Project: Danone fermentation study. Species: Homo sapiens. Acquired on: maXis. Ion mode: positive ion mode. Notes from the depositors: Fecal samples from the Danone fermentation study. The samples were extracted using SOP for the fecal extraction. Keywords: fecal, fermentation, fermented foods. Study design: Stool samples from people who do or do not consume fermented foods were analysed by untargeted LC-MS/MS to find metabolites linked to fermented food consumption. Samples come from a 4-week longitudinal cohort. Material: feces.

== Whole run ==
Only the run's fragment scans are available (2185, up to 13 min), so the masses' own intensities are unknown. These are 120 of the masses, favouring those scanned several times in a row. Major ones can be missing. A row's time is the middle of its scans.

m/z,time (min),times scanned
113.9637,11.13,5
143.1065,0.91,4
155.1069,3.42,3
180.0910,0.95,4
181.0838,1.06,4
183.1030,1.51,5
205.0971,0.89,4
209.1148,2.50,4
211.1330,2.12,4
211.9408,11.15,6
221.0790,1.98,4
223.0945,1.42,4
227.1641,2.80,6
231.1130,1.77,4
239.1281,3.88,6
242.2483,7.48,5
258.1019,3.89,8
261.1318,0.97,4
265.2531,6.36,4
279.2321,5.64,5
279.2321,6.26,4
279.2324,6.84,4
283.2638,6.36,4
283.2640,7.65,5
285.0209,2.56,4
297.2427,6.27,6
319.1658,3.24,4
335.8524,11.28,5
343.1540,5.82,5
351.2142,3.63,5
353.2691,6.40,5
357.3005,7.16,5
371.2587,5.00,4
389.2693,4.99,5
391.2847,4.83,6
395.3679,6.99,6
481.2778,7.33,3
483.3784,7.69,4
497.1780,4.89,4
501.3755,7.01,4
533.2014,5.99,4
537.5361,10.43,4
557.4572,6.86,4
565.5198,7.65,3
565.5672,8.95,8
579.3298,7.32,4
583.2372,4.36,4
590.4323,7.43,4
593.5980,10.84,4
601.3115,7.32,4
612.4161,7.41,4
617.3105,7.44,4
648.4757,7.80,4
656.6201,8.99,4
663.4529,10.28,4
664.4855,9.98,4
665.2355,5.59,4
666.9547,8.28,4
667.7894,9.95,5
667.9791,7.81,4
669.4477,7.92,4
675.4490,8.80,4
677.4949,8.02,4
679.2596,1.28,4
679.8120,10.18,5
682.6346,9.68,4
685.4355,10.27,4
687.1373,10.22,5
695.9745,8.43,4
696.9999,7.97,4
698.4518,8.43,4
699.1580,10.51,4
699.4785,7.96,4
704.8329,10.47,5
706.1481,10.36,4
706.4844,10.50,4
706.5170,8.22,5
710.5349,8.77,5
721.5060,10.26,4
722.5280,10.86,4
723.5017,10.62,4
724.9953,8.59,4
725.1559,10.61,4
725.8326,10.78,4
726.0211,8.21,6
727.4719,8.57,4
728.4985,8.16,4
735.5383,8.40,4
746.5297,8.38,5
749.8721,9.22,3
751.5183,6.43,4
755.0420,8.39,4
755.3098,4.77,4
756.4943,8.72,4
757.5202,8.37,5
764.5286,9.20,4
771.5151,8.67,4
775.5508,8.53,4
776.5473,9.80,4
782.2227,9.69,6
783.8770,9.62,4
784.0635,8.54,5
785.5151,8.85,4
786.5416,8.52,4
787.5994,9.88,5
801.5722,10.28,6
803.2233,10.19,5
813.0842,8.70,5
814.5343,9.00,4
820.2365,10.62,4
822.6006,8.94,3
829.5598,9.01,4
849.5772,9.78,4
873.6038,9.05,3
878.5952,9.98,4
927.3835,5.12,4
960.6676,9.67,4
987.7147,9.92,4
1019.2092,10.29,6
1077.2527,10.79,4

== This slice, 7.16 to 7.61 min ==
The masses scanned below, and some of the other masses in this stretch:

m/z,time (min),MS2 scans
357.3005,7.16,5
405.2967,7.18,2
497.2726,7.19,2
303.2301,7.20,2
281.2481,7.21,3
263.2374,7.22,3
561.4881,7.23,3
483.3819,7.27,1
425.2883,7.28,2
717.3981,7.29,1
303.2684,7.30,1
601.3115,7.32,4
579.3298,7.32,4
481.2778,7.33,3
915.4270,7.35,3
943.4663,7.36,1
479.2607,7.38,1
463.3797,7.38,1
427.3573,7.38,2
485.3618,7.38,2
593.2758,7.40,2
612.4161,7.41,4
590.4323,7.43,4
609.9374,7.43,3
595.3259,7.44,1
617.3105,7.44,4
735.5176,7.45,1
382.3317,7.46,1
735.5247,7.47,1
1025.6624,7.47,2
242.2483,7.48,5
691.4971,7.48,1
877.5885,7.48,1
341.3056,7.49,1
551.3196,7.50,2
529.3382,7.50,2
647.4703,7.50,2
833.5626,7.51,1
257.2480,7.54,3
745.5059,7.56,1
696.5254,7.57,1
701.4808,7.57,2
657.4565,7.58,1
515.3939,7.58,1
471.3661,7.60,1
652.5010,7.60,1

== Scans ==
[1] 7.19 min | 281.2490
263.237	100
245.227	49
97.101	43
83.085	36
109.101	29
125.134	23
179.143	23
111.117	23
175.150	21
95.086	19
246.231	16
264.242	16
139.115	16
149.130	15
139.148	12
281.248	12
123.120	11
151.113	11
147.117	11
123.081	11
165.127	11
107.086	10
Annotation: Ion C18H33O2+, likely [M+H]+ of C18H32O2; structure open. Likely class: Fatty Acyls.
Peak assignments:
- m/z 281.248 C18H33O2+ (precursor)
- m/z 263.237 C18H31O+ (loss of H2O)
- m/z 245.227 C18H29+ (loss of 2 H2O)
- m/z 179.143 C12H19O+
- m/z 165.127 C11H17O+
- m/z 147.117 C11H15+
- m/z 139.148 C10H19+
- m/z 123.081 C8H11O+
- m/z 111.117 C8H15+
- m/z 109.101 C8H13+
- m/z 107.086 C8H11+
- m/z 97.101 C7H13+
- m/z 95.086 C7H11+
- m/z 83.085 C6H11+

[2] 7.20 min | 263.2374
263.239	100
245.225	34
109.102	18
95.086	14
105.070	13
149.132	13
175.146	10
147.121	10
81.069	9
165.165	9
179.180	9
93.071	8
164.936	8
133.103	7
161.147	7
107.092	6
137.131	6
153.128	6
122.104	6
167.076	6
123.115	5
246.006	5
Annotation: Comes out with scan 1, and the two masses fit one molecule, C18H32O2, as [M+H]+ there and [M+H-H2O]+ here. Without that clue: Low-mass fragments fit 153.128 C10H17O+, 149.132 C11H17+, 109.102 C8H13+, 105.070 C8H9+.

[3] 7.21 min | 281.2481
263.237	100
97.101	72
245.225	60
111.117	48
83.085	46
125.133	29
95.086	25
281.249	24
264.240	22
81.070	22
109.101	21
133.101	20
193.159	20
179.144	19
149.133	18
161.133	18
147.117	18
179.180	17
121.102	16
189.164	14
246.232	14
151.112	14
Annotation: Ion C18H33O2+, likely [M+H]+ of C18H32O2; structure open. Likely class: Fatty Acyls.
Peak assignments:
- m/z 281.249 C18H33O2+ (precursor)
- m/z 263.237 C18H31O+ (loss of H2O)
- m/z 193.159 C13H21O+ (loss of C5H12O)
- m/z 179.180 C13H23+
- m/z 179.144 C12H19O+
- m/z 151.112 C10H15O+
- m/z 149.133 C11H17+
- m/z 147.117 C11H15+
- m/z 133.101 C10H13+
- m/z 125.133 C9H17+
- m/z 121.102 C9H13+
- m/z 111.117 C8H15+
- m/z 109.101 C8H13+
- m/z 97.101 C7H13+
- m/z 95.086 C7H11+
- m/z 83.085 C6H11+
- m/z 81.070 C6H9+

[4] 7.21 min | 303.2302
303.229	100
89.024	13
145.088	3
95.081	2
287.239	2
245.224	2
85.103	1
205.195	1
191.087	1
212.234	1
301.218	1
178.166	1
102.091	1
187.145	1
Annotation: Elutes with scan 1, and together they fit one molecule, C18H32O2, as [M+H]+ there and [M+Na]+ here. So this ion is probably C18H32NaO2+.

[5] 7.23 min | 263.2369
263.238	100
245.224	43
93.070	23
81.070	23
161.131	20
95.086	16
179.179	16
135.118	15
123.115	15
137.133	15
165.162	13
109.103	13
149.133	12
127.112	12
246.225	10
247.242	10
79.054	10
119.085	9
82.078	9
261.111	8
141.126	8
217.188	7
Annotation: Comes out with scan 1, and together they fit one molecule, C18H32O2, as [M+H]+ there and [M+H-H2O]+ here. So this ion is probably C18H31O+.

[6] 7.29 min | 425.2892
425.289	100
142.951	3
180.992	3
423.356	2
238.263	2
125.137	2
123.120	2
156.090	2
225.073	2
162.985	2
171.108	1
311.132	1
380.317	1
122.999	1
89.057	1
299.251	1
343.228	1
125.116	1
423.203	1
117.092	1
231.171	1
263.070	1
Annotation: Tentative composition C22H42NaO6+. A better scan would help confirm this.

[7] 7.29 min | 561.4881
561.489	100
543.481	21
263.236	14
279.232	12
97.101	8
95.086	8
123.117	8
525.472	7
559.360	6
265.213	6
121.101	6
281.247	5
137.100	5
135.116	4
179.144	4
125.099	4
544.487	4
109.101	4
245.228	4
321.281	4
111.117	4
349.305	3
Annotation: Elutes with scan 1, and the two masses fit one molecule, C18H32O2, as [M+H]+ there and [2M+H]+ here. That would make the ion C36H65O4+.

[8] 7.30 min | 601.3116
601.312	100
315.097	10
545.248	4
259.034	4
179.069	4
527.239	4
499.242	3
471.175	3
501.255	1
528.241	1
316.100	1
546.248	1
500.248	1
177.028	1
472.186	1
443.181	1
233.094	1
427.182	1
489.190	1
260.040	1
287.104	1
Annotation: Ion C28H51NaO10P+, likely [M+Na]+ of C28H51O10P; structure open.
Peak assignments:
- m/z 601.312 C28H51NaO10P+ (precursor)
- m/z 545.248 C24H43NaO10P+ (loss of C4H8)
- m/z 527.239 C24H41NaO9P+ (loss of C4H10O)
- m/z 499.242 C23H41NaO8P+
- m/z 471.175 C20H33NaO9P+
- m/z 443.181 C19H33NaO8P+
- m/z 315.097 C12H21NaO6P+
- m/z 259.034 C8H13NaO6P+
- m/z 179.069 C8H12NaO3+
- m/z 177.028 C4H11NaO4P+

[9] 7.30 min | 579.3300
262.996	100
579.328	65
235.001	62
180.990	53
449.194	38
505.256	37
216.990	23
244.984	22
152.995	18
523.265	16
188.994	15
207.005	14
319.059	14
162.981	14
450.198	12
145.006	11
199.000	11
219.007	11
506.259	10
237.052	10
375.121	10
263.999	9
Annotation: Elutes with scan 8, and together they fit one molecule, C28H51O10P, as [M+Na]+ there and [M+H]+ here. So this ion is probably C28H52O10P+.
Peak assignments:
- m/z 579.328 C28H52O10P+ (precursor)
- m/z 523.265 C24H44O10P+ (loss of C4H8)
- m/z 505.256 C24H42O9P+ (loss of C4H10O)
- m/z 449.194 C20H34O9P+
- m/z 262.996 C8H8O8P+
- m/z 244.984 C8H6O7P+
- m/z 237.052 C8H14O6P+
- m/z 235.001 C7H8O7P+
- m/z 216.990 C7H6O6P+
- m/z 207.005 C6H8O6P+
- m/z 199.000 C4H8O7P+
- m/z 188.994 C6H6O5P+
- m/z 180.990 C4H6O6P+
- m/z 152.995 C3H6O5P+
- m/z 145.006 C5H6O3P+

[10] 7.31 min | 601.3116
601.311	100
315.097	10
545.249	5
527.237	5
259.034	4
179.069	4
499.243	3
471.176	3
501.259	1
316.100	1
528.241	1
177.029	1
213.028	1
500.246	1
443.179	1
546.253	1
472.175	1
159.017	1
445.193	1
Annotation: Ion C28H51NaO10P+, likely [M+Na]+ of C28H51O10P; structure open.
Peak assignments:
- m/z 601.311 C28H51NaO10P+ (precursor)
- m/z 545.249 C24H43NaO10P+ (loss of C4H8)
- m/z 527.237 C24H41NaO9P+ (loss of C4H10O)
- m/z 499.243 C23H41NaO8P+
- m/z 471.176 C20H33NaO9P+
- m/z 443.179 C19H33NaO8P+
- m/z 315.097 C12H21NaO6P+
- m/z 259.034 C8H13NaO6P+
- m/z 213.028 C7H11NaO4P+
- m/z 179.069 C10H11O3+
- m/z 177.029 C4H11NaO4P+
- m/z 159.017 C4H9NaO3P+

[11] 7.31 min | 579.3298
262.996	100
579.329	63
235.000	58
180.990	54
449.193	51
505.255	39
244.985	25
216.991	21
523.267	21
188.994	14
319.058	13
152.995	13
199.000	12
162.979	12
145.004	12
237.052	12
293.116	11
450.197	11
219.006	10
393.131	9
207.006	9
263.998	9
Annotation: Elutes with scan 8, and the two masses fit one molecule, C28H51O10P, as [M+Na]+ there and [M+H]+ here. The ion is then C28H52O10P+.
Peak assignments:
- m/z 579.329 C28H52O10P+ (precursor)
- m/z 523.267 C24H44O10P+ (loss of C4H8)
- m/z 505.255 C24H42O9P+ (loss of C4H10O)
- m/z 449.193 C20H34O9P+
- m/z 393.131 C16H26O9P+
- m/z 293.116 C12H22O6P+
- m/z 262.996 C8H8O8P+
- m/z 244.985 C8H6O7P+
- m/z 237.052 C8H14O6P+
- m/z 235.000 C7H8O7P+
- m/z 219.006 C7H8O6P+
- m/z 207.006 C6H8O6P+
- m/z 199.000 C4H8O7P+
- m/z 188.994 C6H6O5P+
- m/z 180.990 C4H6O6P+
- m/z 162.979 C4H4O5P+
- m/z 152.995 C3H6O5P+
- m/z 145.004 C5H6O3P+

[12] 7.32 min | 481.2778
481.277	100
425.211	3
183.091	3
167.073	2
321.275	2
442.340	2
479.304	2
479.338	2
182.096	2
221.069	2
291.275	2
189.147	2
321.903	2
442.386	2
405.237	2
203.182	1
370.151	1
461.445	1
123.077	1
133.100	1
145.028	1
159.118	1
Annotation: Tentative composition C24H42NaO8+. This ion alone may not settle the call.

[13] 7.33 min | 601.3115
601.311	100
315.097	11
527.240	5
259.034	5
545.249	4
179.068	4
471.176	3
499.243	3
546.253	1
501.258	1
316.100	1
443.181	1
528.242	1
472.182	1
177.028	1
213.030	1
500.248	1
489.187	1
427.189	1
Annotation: Ion C28H51NaO10P+, likely [M+Na]+ of C28H51O10P; structure open.
Peak assignments:
- m/z 601.311 C28H51NaO10P+ (precursor)
- m/z 545.249 C24H43NaO10P+ (loss of C4H8)
- m/z 527.240 C24H41NaO9P+ (loss of C4H10O)
- m/z 501.258 C23H43NaO8P+
- m/z 499.243 C23H41NaO8P+
- m/z 489.187 C20H35NaO10P+
- m/z 471.176 C20H33NaO9P+
- m/z 443.181 C19H33NaO8P+
- m/z 315.097 C12H21NaO6P+
- m/z 259.034 C8H13NaO6P+
- m/z 179.068 C8H12NaO3+
- m/z 177.028 C4H11NaO4P+

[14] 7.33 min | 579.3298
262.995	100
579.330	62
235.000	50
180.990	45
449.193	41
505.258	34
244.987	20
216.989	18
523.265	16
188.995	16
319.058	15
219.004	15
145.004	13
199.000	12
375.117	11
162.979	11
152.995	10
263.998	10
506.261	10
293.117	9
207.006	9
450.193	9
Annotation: Elutes with scan 8, and together they fit one molecule, C28H51O10P, as [M+Na]+ there and [M+H]+ here. That would make the ion C28H52O10P+.
Peak assignments:
- m/z 579.330 C28H52O10P+ (precursor)
- m/z 523.265 C24H44O10P+ (loss of C4H8)
- m/z 505.258 C24H42O9P+ (loss of C4H10O)
- m/z 449.193 C20H34O9P+
- m/z 293.117 C19H17O3+
- m/z 262.995 C8H8O8P+
- m/z 235.000 C7H8O7P+
- m/z 216.989 C7H6O6P+
- m/z 199.000 C4H8O7P+
- m/z 188.995 C6H6O5P+
- m/z 180.990 C4H6O6P+
- m/z 162.979 C4H4O5P+
- m/z 152.995 C3H6O5P+

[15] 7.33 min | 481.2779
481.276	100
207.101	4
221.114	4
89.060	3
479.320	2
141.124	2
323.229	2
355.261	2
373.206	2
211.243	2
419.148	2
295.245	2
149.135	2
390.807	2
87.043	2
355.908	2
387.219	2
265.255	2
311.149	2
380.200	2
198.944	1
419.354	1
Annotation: Tentative composition C24H42NaO8+. This ion alone may not settle the call.

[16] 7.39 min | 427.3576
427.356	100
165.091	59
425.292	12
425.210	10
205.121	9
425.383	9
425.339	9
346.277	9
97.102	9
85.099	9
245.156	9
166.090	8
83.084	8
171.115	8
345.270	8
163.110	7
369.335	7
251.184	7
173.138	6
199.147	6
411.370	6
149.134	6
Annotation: Tentative composition C29H47O2+.

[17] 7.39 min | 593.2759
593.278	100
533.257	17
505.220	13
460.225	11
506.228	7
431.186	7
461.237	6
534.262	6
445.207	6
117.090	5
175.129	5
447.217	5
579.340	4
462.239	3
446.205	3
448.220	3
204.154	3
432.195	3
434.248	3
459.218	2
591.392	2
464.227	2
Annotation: Tentative composition C35H37N4O5+.

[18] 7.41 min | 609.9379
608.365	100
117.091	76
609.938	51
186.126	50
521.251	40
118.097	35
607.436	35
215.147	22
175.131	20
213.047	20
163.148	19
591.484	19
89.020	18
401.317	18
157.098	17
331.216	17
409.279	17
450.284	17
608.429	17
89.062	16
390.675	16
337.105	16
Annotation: Low-mass fragments fit 163.148 C12H19+, 117.091 C6H13O2+.

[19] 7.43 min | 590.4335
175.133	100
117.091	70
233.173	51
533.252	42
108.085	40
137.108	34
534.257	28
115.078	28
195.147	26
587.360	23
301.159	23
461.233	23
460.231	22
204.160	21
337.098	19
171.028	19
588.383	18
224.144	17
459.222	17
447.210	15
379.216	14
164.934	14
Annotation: Low-mass fragments fit 137.108 C8H13N2+, 117.091 C6H13O2+.

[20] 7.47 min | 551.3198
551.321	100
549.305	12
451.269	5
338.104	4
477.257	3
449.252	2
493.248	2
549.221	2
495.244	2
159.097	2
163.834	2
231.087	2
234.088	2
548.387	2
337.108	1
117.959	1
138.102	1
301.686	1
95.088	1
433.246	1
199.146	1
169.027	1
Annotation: Tentative composition C28H48NaO9+. This ion alone may not settle the call.

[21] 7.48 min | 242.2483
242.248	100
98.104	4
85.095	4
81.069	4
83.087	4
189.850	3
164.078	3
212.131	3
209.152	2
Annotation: Tentative composition C15H32NO+. A better scan would help confirm this.

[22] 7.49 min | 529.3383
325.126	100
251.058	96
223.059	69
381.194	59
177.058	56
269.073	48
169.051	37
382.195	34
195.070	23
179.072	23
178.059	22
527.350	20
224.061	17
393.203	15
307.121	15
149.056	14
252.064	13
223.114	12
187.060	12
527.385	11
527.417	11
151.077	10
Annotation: Tentative composition C28H49O9+. A better scan would help confirm this. Much of the strong signal is not assigned to this ion.

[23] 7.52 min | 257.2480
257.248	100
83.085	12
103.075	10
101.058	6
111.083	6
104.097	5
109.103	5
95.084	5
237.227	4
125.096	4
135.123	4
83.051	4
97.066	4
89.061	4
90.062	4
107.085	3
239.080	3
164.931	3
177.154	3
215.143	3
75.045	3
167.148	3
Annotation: Ion C16H33O2+, likely [M+H]+ of C16H32O2; structure open.

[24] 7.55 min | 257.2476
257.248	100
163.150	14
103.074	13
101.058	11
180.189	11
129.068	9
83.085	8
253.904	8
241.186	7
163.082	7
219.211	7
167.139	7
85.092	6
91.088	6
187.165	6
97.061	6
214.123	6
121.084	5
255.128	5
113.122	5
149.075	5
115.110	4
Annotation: Composition C16H33O2+; not identified further. A better scan would help confirm this.

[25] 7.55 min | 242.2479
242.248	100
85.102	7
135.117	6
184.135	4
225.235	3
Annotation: Tentative composition C15H32NO+.

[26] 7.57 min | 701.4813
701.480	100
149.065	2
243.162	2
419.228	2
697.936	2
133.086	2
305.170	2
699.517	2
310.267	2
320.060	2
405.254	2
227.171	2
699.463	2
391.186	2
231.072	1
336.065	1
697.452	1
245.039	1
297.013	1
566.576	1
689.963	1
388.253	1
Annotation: Tentative composition C36H70NaO11+. A better scan would help confirm this.

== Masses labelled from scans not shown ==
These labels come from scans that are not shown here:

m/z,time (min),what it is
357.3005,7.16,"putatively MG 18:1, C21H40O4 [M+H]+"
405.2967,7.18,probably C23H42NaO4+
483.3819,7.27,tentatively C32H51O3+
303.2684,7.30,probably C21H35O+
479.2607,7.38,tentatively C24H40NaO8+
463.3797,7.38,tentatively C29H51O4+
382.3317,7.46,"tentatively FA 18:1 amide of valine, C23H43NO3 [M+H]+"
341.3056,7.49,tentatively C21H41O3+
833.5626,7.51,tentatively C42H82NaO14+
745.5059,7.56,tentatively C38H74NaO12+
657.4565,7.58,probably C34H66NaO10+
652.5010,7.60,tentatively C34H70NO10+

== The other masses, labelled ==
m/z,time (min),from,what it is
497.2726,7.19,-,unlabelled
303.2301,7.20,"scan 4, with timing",probably [M+Na]+ of the molecule that gives 281.2481 (C18H32O2)
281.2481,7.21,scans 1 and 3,probably C18H32O2 [M+H]+
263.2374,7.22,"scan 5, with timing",probably [M+H-H2O]+ of the molecule that gives 281.2481 (C18H32O2)
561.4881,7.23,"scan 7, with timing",probably [2M+H]+ of the molecule that gives 281.2481 (C18H32O2)
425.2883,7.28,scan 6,tentatively C22H42NaO6+
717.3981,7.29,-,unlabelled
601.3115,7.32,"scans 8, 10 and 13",probably C28H51O10P [M+Na]+
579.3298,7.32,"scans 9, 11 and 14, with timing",probably [M+H]+ of the molecule that gives 601.3115 (C28H51O10P)
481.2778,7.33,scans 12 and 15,tentatively C24H42NaO8+
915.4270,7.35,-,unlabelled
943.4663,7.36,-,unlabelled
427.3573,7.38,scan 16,tentatively C29H47O2+
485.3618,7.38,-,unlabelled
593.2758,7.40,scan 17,tentatively C35H37N4O5+
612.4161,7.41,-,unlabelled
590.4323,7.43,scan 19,unlabelled
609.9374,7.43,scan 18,unlabelled
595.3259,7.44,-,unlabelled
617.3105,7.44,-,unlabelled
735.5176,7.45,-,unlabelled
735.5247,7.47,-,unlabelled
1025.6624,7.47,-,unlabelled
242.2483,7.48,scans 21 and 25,tentatively C15H32NO+
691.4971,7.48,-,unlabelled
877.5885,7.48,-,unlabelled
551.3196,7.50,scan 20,tentatively C28H48NaO9+
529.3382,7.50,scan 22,tentatively C28H49O9+ (the spectrum may be mixed)
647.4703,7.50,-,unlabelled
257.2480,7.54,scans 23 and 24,probably C16H32O2 [M+H]+
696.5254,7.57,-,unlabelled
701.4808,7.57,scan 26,tentatively C36H70NaO11+
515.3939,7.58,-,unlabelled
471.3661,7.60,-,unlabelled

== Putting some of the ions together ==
- At 7.21 min, 4 masses probably come from one molecule, C18H32O2: 281.2481 [M+H]+, 303.2301 [M+Na]+, 263.2374 [M+H-H2O]+ and 561.4881 [2M+H]+.
- At 7.32 min, 2 masses probably come from one molecule, C28H51O10P: 601.3115 [M+Na]+ and 579.3298 [M+H]+.